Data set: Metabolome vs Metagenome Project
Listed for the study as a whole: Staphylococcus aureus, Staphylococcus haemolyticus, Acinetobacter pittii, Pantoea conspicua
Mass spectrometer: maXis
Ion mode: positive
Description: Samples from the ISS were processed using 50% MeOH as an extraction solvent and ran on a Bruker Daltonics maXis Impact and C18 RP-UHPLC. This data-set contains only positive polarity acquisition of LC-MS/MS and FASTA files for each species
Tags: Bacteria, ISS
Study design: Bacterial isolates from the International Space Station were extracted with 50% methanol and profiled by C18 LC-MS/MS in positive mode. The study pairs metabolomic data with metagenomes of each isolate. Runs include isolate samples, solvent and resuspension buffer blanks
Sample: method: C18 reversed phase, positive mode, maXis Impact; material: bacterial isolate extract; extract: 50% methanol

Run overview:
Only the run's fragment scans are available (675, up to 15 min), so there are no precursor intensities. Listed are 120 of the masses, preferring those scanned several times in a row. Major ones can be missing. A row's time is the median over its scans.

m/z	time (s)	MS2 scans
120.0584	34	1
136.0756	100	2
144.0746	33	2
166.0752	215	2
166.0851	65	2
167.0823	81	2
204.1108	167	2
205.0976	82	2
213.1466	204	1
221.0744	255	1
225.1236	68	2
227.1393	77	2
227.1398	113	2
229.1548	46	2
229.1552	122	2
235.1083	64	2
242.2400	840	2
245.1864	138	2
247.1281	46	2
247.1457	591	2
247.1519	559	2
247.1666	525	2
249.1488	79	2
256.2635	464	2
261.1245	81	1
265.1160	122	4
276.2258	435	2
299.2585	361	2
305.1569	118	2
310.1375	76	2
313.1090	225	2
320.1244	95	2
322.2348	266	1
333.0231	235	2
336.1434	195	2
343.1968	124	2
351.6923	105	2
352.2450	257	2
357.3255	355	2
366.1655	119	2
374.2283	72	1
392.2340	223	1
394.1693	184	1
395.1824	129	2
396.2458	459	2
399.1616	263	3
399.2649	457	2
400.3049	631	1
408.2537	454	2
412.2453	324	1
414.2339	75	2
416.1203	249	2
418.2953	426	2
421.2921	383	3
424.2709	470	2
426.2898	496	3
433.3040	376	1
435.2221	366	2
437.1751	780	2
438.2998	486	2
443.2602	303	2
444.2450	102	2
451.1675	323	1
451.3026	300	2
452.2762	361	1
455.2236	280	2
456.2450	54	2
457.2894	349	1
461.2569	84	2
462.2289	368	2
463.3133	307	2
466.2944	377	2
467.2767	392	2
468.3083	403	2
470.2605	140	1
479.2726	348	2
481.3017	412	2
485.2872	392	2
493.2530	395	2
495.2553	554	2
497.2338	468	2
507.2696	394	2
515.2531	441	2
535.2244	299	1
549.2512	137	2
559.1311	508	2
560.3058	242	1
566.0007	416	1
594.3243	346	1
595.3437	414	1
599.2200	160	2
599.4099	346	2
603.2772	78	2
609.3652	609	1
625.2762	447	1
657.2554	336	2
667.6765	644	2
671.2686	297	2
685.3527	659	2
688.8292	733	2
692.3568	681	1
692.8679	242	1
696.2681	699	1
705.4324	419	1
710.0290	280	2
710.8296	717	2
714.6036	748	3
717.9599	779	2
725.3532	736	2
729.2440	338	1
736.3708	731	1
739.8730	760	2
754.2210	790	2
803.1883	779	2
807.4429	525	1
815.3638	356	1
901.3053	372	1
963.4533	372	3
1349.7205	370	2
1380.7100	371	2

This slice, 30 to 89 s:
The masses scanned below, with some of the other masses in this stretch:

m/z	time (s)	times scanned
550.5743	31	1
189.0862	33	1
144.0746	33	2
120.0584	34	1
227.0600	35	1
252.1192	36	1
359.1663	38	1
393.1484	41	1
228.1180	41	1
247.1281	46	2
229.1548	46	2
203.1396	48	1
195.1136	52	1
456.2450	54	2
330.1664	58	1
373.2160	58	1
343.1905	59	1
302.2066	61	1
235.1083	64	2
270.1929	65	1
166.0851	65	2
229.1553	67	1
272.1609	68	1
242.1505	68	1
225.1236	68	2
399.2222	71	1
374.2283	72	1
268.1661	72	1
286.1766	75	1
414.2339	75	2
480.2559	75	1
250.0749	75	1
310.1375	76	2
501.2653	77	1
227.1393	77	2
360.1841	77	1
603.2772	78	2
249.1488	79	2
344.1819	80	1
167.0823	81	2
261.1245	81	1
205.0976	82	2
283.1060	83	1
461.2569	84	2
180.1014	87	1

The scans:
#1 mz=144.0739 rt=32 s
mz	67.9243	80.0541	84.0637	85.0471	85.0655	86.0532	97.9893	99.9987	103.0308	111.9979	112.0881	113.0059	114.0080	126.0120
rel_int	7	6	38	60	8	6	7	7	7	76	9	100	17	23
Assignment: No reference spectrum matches. Formula: undetermined.

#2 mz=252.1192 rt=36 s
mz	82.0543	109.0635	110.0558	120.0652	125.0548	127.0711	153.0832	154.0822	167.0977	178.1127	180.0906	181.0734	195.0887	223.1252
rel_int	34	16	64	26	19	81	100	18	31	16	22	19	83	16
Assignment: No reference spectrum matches. Formula: undetermined. Fragments with one fitting formula: 120.0652 C4H10NO3+.

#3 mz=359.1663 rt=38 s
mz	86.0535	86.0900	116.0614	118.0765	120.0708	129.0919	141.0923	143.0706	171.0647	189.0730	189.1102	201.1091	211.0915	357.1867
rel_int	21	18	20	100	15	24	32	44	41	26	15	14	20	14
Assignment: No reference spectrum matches. Formula: undetermined. Fragments with one fitting formula: 143.0706 C7H11O3+.

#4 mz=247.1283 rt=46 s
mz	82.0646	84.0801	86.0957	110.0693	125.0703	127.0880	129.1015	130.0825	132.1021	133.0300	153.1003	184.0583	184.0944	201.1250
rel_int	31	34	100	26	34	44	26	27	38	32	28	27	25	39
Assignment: The ion is C10H19N2O5+. A better scan would help confirm this.

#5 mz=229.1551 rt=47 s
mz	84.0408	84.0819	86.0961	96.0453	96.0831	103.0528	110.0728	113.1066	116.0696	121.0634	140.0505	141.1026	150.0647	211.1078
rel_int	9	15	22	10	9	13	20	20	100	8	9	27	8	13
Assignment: Ion C11H21N2O3+, likely [M+H]+ of C11H20N2O3; structure open. Estimated probability 0.77.
Fragment ions: 141.1026: C7H13N2O+; 116.0696: C5H10NO2+; 113.1066: C6H13N2+; 86.0961: C5H12N+

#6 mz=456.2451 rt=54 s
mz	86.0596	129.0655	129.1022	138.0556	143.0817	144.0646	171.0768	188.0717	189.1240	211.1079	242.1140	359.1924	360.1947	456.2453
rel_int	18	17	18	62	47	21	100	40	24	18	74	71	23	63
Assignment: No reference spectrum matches. Formula: undetermined. Fragments with one fitting formula: 144.0646 C6H10NO3+, 138.0556 C7H8NO2+, 129.1022 C6H13N2O+, 129.0655 C5H9N2O2+, 86.0596 C4H8NO+.

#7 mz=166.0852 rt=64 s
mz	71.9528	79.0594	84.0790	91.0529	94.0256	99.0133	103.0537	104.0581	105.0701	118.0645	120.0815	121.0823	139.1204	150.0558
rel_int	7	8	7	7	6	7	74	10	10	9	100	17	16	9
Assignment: Best ion formula, uncertain: C9H12NO2+. A better scan would help confirm this. Estimated probability 0.87.
Fragment ions: 120.0815: C8H10N+; 118.0645: C8H8N+; 105.0701: C8H9+; 103.0537: C8H7+

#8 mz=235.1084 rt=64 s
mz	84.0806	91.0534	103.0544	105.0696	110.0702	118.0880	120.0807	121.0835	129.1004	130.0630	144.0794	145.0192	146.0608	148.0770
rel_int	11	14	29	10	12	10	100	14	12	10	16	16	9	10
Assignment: Ion C12H15N2O3+, likely [M+H]+ of C12H14N2O3; structure open. Estimated probability 0.76.
Fragment ions: 120.0807: C8H10N+; 105.0696: C8H9+; 103.0544: C8H7+; 91.0534: C7H7+; 84.0806: C5H10N+

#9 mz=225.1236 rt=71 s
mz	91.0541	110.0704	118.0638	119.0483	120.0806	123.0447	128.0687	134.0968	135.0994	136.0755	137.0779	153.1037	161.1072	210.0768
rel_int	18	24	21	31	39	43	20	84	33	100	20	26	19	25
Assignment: Best ion formula, uncertain: C11H17N2O3+. Estimated probability 0.85.
Fragment ions: 161.1072: C10H13N2+; 136.0755: C8H10NO+; 134.0968: C9H12N+; 123.0447: C7H7O2+; 120.0806: C8H10N+; 119.0483: C8H7O+; 91.0541: C7H7+

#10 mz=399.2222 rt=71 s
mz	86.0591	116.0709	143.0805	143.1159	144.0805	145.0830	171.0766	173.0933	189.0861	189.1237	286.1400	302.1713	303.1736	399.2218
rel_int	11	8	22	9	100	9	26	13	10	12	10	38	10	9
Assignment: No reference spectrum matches. Formula: undetermined. Fragments with one fitting formula: 144.0805 C10H10N+, 143.0805 C6H11N2O2+, 116.0709 C5H10NO2+, 86.0591 C4H8NO+.

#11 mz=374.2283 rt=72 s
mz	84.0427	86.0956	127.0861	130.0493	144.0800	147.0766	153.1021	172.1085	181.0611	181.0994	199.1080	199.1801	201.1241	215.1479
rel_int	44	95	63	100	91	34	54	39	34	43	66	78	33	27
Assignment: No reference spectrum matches. Formula: undetermined. Fragments with one fitting formula: 153.1021 C8H13N2O+, 144.0800 C10H10N+, 130.0493 C5H8NO3+, 86.0956 C5H12N+.

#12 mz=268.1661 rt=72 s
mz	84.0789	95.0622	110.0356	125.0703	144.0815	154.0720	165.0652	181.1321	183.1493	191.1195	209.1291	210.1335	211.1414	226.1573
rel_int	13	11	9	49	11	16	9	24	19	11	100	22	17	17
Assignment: Best ion formula, uncertain: C13H22N3O3+. Estimated probability 0.66.
Fragment ions: 209.1291: C11H17N2O2+; 183.1493: C10H19N2O+; 181.1321: C10H17N2O+; 165.0652: C8H9N2O2+; 144.0815: C10H10N+; 125.0703: C6H9N2O+; 110.0356: C4H4N3O+

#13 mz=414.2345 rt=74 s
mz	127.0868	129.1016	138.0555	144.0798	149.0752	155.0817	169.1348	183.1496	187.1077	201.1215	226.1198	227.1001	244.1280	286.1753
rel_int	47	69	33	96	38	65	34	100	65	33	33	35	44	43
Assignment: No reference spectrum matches. Formula: undetermined. Fragments with one fitting formula: 144.0798 C10H10N+, 138.0555 C7H8NO2+, 127.0868 C6H11N2O+.

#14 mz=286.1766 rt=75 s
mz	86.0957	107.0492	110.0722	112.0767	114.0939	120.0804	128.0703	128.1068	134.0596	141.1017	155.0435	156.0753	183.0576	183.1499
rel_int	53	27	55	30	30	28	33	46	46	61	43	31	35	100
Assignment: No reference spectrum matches. Formula candidates: C13H24N3O4+ 0.11. Fragments with one fitting formula: 120.0804 C8H10N+, 107.0492 C7H7O+, 86.0957 C5H12N+.

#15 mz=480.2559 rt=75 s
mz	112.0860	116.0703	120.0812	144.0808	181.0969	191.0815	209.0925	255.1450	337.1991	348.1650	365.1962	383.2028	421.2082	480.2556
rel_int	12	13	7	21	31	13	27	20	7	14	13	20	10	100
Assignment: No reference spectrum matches. Formula candidates: C20H38N3O10+ 0.10. Fragments with one fitting formula: 144.0808 C10H10N+, 120.0812 C8H10N+, 116.0703 C5H10NO2+, 112.0860 C5H10N3+.

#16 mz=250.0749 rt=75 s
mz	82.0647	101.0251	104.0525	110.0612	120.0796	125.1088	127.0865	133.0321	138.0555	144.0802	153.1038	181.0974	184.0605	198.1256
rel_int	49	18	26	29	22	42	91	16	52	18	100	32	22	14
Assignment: Ion C9H16NO5S+, likely [M+H]+ of C9H15NO5S; structure open. Much of the strong signal is not assigned to this ion.

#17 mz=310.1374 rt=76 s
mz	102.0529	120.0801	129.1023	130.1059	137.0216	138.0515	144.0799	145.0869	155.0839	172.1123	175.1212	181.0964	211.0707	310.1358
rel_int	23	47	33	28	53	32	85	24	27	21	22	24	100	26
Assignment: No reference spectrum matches. Formula: undetermined. Fragments with one fitting formula: 172.1123 C12H14N+, 144.0799 C10H10N+, 129.1023 C6H13N2O+, 120.0801 C8H10N+.

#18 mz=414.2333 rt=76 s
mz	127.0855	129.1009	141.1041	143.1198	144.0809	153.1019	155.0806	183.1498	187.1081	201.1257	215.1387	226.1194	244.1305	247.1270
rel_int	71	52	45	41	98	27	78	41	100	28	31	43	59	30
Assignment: Best ion formula, uncertain: C18H32N5O6+. The call may need more than this one scan. Estimated probability 0.64.
Fragment ions: 215.1387: C10H19N2O3+; 187.1081: C8H15N2O3+; 183.1498: C10H19N2O+; 155.0806: C7H11N2O2+; 153.1019: C8H13N2O+; 144.0809: C10H10N+; 127.0855: C6H11N2O+

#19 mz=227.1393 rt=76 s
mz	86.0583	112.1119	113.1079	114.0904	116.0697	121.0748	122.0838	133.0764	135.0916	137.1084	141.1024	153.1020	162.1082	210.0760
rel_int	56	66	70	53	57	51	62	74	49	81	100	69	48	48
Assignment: Best ion formula, uncertain: C11H19N2O3+. Estimated probability 0.53.
Fragment ions: 153.1020: C8H13N2O+; 141.1024: C7H13N2O+; 135.0916: C8H11N2+; 133.0764: C8H9N2+; 122.0838: C7H10N2+•; 121.0748: C7H9N2+; 116.0697: C5H10NO2+; 114.0904: C6H12NO+; 113.1079: C6H13N2+; 112.1119: C7H14N+

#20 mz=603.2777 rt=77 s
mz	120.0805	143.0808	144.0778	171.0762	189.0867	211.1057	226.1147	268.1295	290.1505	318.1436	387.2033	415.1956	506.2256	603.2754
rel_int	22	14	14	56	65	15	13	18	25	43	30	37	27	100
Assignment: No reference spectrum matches. Formula: undetermined. Fragments with one fitting formula: 143.0808 C6H11N2O2+, 120.0805 C8H10N+.

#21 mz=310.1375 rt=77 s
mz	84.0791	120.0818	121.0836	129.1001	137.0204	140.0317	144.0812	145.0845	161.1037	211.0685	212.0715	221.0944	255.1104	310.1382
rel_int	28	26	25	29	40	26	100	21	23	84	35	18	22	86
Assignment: Best ion formula, uncertain: C12H21N3NaO5+. The call may need more than this one scan. Estimated probability 0.62.
Fragment ions: 310.1382: C12H21N3NaO5+ precursor; 255.1104: C12H17NO5+•; 211.0685: C7H12N2NaO4+; 161.1037: C8H14N2Na+; 144.0812: C10H10N+; 140.0317: C4H7NNaO3+; 137.0204: C5H6NaO3+

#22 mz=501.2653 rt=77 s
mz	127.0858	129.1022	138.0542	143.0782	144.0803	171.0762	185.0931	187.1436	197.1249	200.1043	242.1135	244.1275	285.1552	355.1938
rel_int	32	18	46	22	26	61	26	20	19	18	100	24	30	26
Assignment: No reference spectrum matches. Formula: undetermined. Fragments with one fitting formula: 144.0803 C10H10N+, 129.1022 C6H13N2O+.

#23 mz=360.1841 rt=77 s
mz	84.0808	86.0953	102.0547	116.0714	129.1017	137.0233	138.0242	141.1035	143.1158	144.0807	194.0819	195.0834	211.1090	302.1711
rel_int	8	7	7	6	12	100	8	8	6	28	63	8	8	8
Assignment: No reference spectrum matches. Formula: undetermined. Fragments with one fitting formula: 144.0807 C10H10N+, 102.0547 C4H8NO2+, 86.0953 C5H12N+, 84.0808 C5H10N+.

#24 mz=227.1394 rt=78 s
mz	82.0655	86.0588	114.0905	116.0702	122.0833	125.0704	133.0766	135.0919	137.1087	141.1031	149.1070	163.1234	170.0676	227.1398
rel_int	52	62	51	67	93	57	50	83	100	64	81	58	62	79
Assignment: Ion C11H19N2O3+, likely [M+H]+ of C11H18N2O3; structure open. A better scan would help confirm this. Estimated probability 0.73.
Fragment ions: 227.1398: C11H19N2O3+ precursor; 170.0676: C7H10N2O3+•; 163.1234: C10H15N2+; 149.1070: C9H13N2+; 135.0919: C8H11N2+; 133.0766: C8H9N2+; 125.0704: C6H9N2O+; 122.0833: C7H10N2+•; 116.0702: C5H10NO2+; 114.0905: C6H12NO+; 82.0655: C5H8N+

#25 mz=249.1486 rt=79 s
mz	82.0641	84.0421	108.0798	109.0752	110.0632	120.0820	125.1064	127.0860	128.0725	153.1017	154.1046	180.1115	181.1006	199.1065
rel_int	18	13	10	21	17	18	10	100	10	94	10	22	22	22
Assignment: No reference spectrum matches. Formula: undetermined. Fragments with one fitting formula: 125.1064 C7H13N2+, 82.0641 C5H8N+.

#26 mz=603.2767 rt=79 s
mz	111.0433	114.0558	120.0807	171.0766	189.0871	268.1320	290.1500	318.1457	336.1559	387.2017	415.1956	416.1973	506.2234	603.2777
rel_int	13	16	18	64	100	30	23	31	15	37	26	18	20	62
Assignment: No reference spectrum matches. Formula: undetermined. Fragments with one fitting formula: 120.0807 C8H10N+.

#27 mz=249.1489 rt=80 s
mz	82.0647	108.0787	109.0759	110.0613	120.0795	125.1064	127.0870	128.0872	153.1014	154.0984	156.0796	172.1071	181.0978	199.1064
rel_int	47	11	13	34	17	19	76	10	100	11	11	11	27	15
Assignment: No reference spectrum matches. Formula: undetermined. Fragments with one fitting formula: 127.0870 C6H11N2O+, 82.0647 C5H8N+.

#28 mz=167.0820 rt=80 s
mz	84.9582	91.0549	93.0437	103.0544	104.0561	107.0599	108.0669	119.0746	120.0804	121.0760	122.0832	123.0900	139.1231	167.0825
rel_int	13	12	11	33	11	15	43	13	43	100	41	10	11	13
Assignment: Ion C8H11N2O2+, likely [M+H]+ of C8H10N2O2; structure open. Estimated probability 0.83.
Fragment ions: 167.0825: C8H11N2O2+ precursor; 122.0832: C7H10N2+•; 121.0760: C7H9N2+; 107.0599: C6H7N2+; 93.0437: C5H5N2+; 91.0549: C7H7+

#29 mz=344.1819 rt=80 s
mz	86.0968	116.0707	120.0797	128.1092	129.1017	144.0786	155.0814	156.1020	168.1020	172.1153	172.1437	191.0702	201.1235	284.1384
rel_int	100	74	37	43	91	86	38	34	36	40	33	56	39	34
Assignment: Best ion formula, uncertain: C15H26N3O6+. The call may need more than this one scan. Estimated probability 0.51.
Fragment ions: 201.1235: C9H17N2O3+; 172.1437: C8H18N3O+; 168.1020: C9H14NO2+; 156.1020: C8H14NO2+; 155.0814: C7H11N2O2+; 129.1017: C6H13N2O+; 120.0797: C8H10N+; 116.0707: C5H10NO2+; 86.0968: C5H12N+

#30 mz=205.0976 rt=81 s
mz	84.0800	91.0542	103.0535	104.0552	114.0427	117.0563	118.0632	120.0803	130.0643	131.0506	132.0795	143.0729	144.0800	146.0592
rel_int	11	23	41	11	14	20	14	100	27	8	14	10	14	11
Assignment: Ion C11H13N2O2+, likely [M+H]+ of C11H12N2O2; structure open. Estimated probability 0.90.
Structure candidates for C11H12N2O2 [M+H]+, most likely first: O=C1CNC(=O)C(Cc2ccccc2)N1, p=0.32; 3-[(1S)-1-amino-2-phenylethyl]-4H-1,2-oxazol-5-one, NC(Cc1ccccc1)C1=NOC(=O)C1, p=0.04; not listed, p=0.64
Fragment ions: 146.0592: C9H8NO+; 144.0800: C10H10N+; 143.0729: C10H9N+•; 130.0643: C9H8N+; 120.0803: C8H10N+; 117.0563: C8H7N+•; 103.0535: C8H7+; 91.0542: C7H7+; 84.0800: C5H10N+

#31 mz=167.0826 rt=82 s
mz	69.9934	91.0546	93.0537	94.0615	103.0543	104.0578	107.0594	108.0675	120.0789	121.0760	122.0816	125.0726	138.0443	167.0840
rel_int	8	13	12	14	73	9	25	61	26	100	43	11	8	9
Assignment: Ion C8H11N2O2+, likely [M+H]+ of C8H10N2O2; structure open. A better scan would help confirm this. Estimated probability 0.76.
Fragment ions: 121.0760: C7H9N2+; 108.0675: C6H8N2+•; 107.0594: C6H7N2+; 91.0546: C7H7+

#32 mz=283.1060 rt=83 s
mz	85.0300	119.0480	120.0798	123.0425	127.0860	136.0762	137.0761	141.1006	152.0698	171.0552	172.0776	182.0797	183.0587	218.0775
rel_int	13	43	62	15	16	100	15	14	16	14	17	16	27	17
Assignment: [M+Na]+ of C14H16N2O3; probably cyclo(tyrosyl-prolyl), O=C1NC(Cc2ccc(O)cc2)C(=O)N2CCCC12 or a near isomer. This ion alone may not settle the call. Estimated probability 0.81.
Fragment ions: 218.0775: C10H13NNaO3+; 182.0797: C9H12NO3+; 171.0552: C10H7N2O+; 152.0698: C8H10NO2+; 136.0762: C8H10NO+; 127.0860: C6H11N2O+; 120.0798: C8H10N+; 119.0480: C8H7O+

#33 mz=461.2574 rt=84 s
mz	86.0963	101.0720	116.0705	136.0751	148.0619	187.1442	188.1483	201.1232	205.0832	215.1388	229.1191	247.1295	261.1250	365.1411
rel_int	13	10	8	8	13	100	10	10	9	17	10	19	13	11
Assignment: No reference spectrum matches. Formula: undetermined. Fragments with one fitting formula: 116.0705 C5H10NO2+, 86.0963 C5H12N+.

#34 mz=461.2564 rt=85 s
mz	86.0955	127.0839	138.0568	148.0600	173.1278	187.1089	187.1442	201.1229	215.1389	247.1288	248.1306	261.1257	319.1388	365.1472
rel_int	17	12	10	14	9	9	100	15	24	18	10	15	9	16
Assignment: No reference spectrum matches. Formula: undetermined. Fragments with one fitting formula: 86.0955 C5H12N+.

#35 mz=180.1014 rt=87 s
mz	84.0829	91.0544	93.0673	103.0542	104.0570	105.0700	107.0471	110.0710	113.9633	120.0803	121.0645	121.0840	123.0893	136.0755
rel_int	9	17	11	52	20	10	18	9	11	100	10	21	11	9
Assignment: Ion C10H14NO2+, likely [M+H]+ of C10H13NO2; structure open. Estimated probability 0.78.
Fragment ions: 136.0755: C8H10NO+; 121.0645: C8H9O+; 120.0803: C8H10N+; 105.0700: C8H9+; 103.0542: C8H7+; 91.0544: C7H7+

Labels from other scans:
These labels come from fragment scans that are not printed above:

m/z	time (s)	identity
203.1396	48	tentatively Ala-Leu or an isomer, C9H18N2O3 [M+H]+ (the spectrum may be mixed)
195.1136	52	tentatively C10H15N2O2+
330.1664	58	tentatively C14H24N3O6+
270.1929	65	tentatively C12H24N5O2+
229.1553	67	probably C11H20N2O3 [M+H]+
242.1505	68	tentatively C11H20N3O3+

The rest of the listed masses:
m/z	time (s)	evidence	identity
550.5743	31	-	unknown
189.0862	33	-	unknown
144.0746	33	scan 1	unknown
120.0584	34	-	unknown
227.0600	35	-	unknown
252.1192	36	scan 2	unknown
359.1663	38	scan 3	unknown
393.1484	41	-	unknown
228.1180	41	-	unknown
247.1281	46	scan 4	probably C10H19N2O5+
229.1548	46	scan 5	probably C11H20N2O3 [M+H]+
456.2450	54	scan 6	unknown
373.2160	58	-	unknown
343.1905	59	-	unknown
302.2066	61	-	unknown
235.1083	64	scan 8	probably C12H14N2O3 [M+H]+
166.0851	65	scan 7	tentatively C9H12NO2+
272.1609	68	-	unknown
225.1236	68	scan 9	tentatively C11H17N2O3+
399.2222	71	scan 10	unknown
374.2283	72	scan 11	unknown
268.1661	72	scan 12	tentatively C13H22N3O3+
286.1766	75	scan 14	unknown
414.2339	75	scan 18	tentatively C18H32N5O6+
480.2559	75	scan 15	unknown
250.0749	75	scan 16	probably C9H15NO5S [M+H]+ (the spectrum may be mixed)
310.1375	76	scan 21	tentatively C12H21N3NaO5+
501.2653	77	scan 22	unknown
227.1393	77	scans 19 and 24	probably C11H18N2O3 [M+H]+
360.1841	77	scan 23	unknown
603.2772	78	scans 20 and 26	unknown
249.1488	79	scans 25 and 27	unknown
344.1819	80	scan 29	tentatively C15H26N3O6+
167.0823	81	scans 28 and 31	probably C8H10N2O2 [M+H]+
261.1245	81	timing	probably [M+H]+ of the molecule that gives 283.1060 (likely cyclo(tyrosyl-prolyl) or an isomer)
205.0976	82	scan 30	probably C11H12N2O2 [M+H]+
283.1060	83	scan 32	likely cyclo(tyrosyl-prolyl) or an isomer, C14H16N2O3 [M+Na]+
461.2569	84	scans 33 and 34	unknown
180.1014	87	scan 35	probably C10H13NO2 [M+H]+

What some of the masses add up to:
- At 83 s, 2 masses probably come from one molecule, likely cyclo(tyrosyl-prolyl) or an isomer (C14H16N2O3): 283.1060 [M+Na]+ and 261.1245 [M+H]+.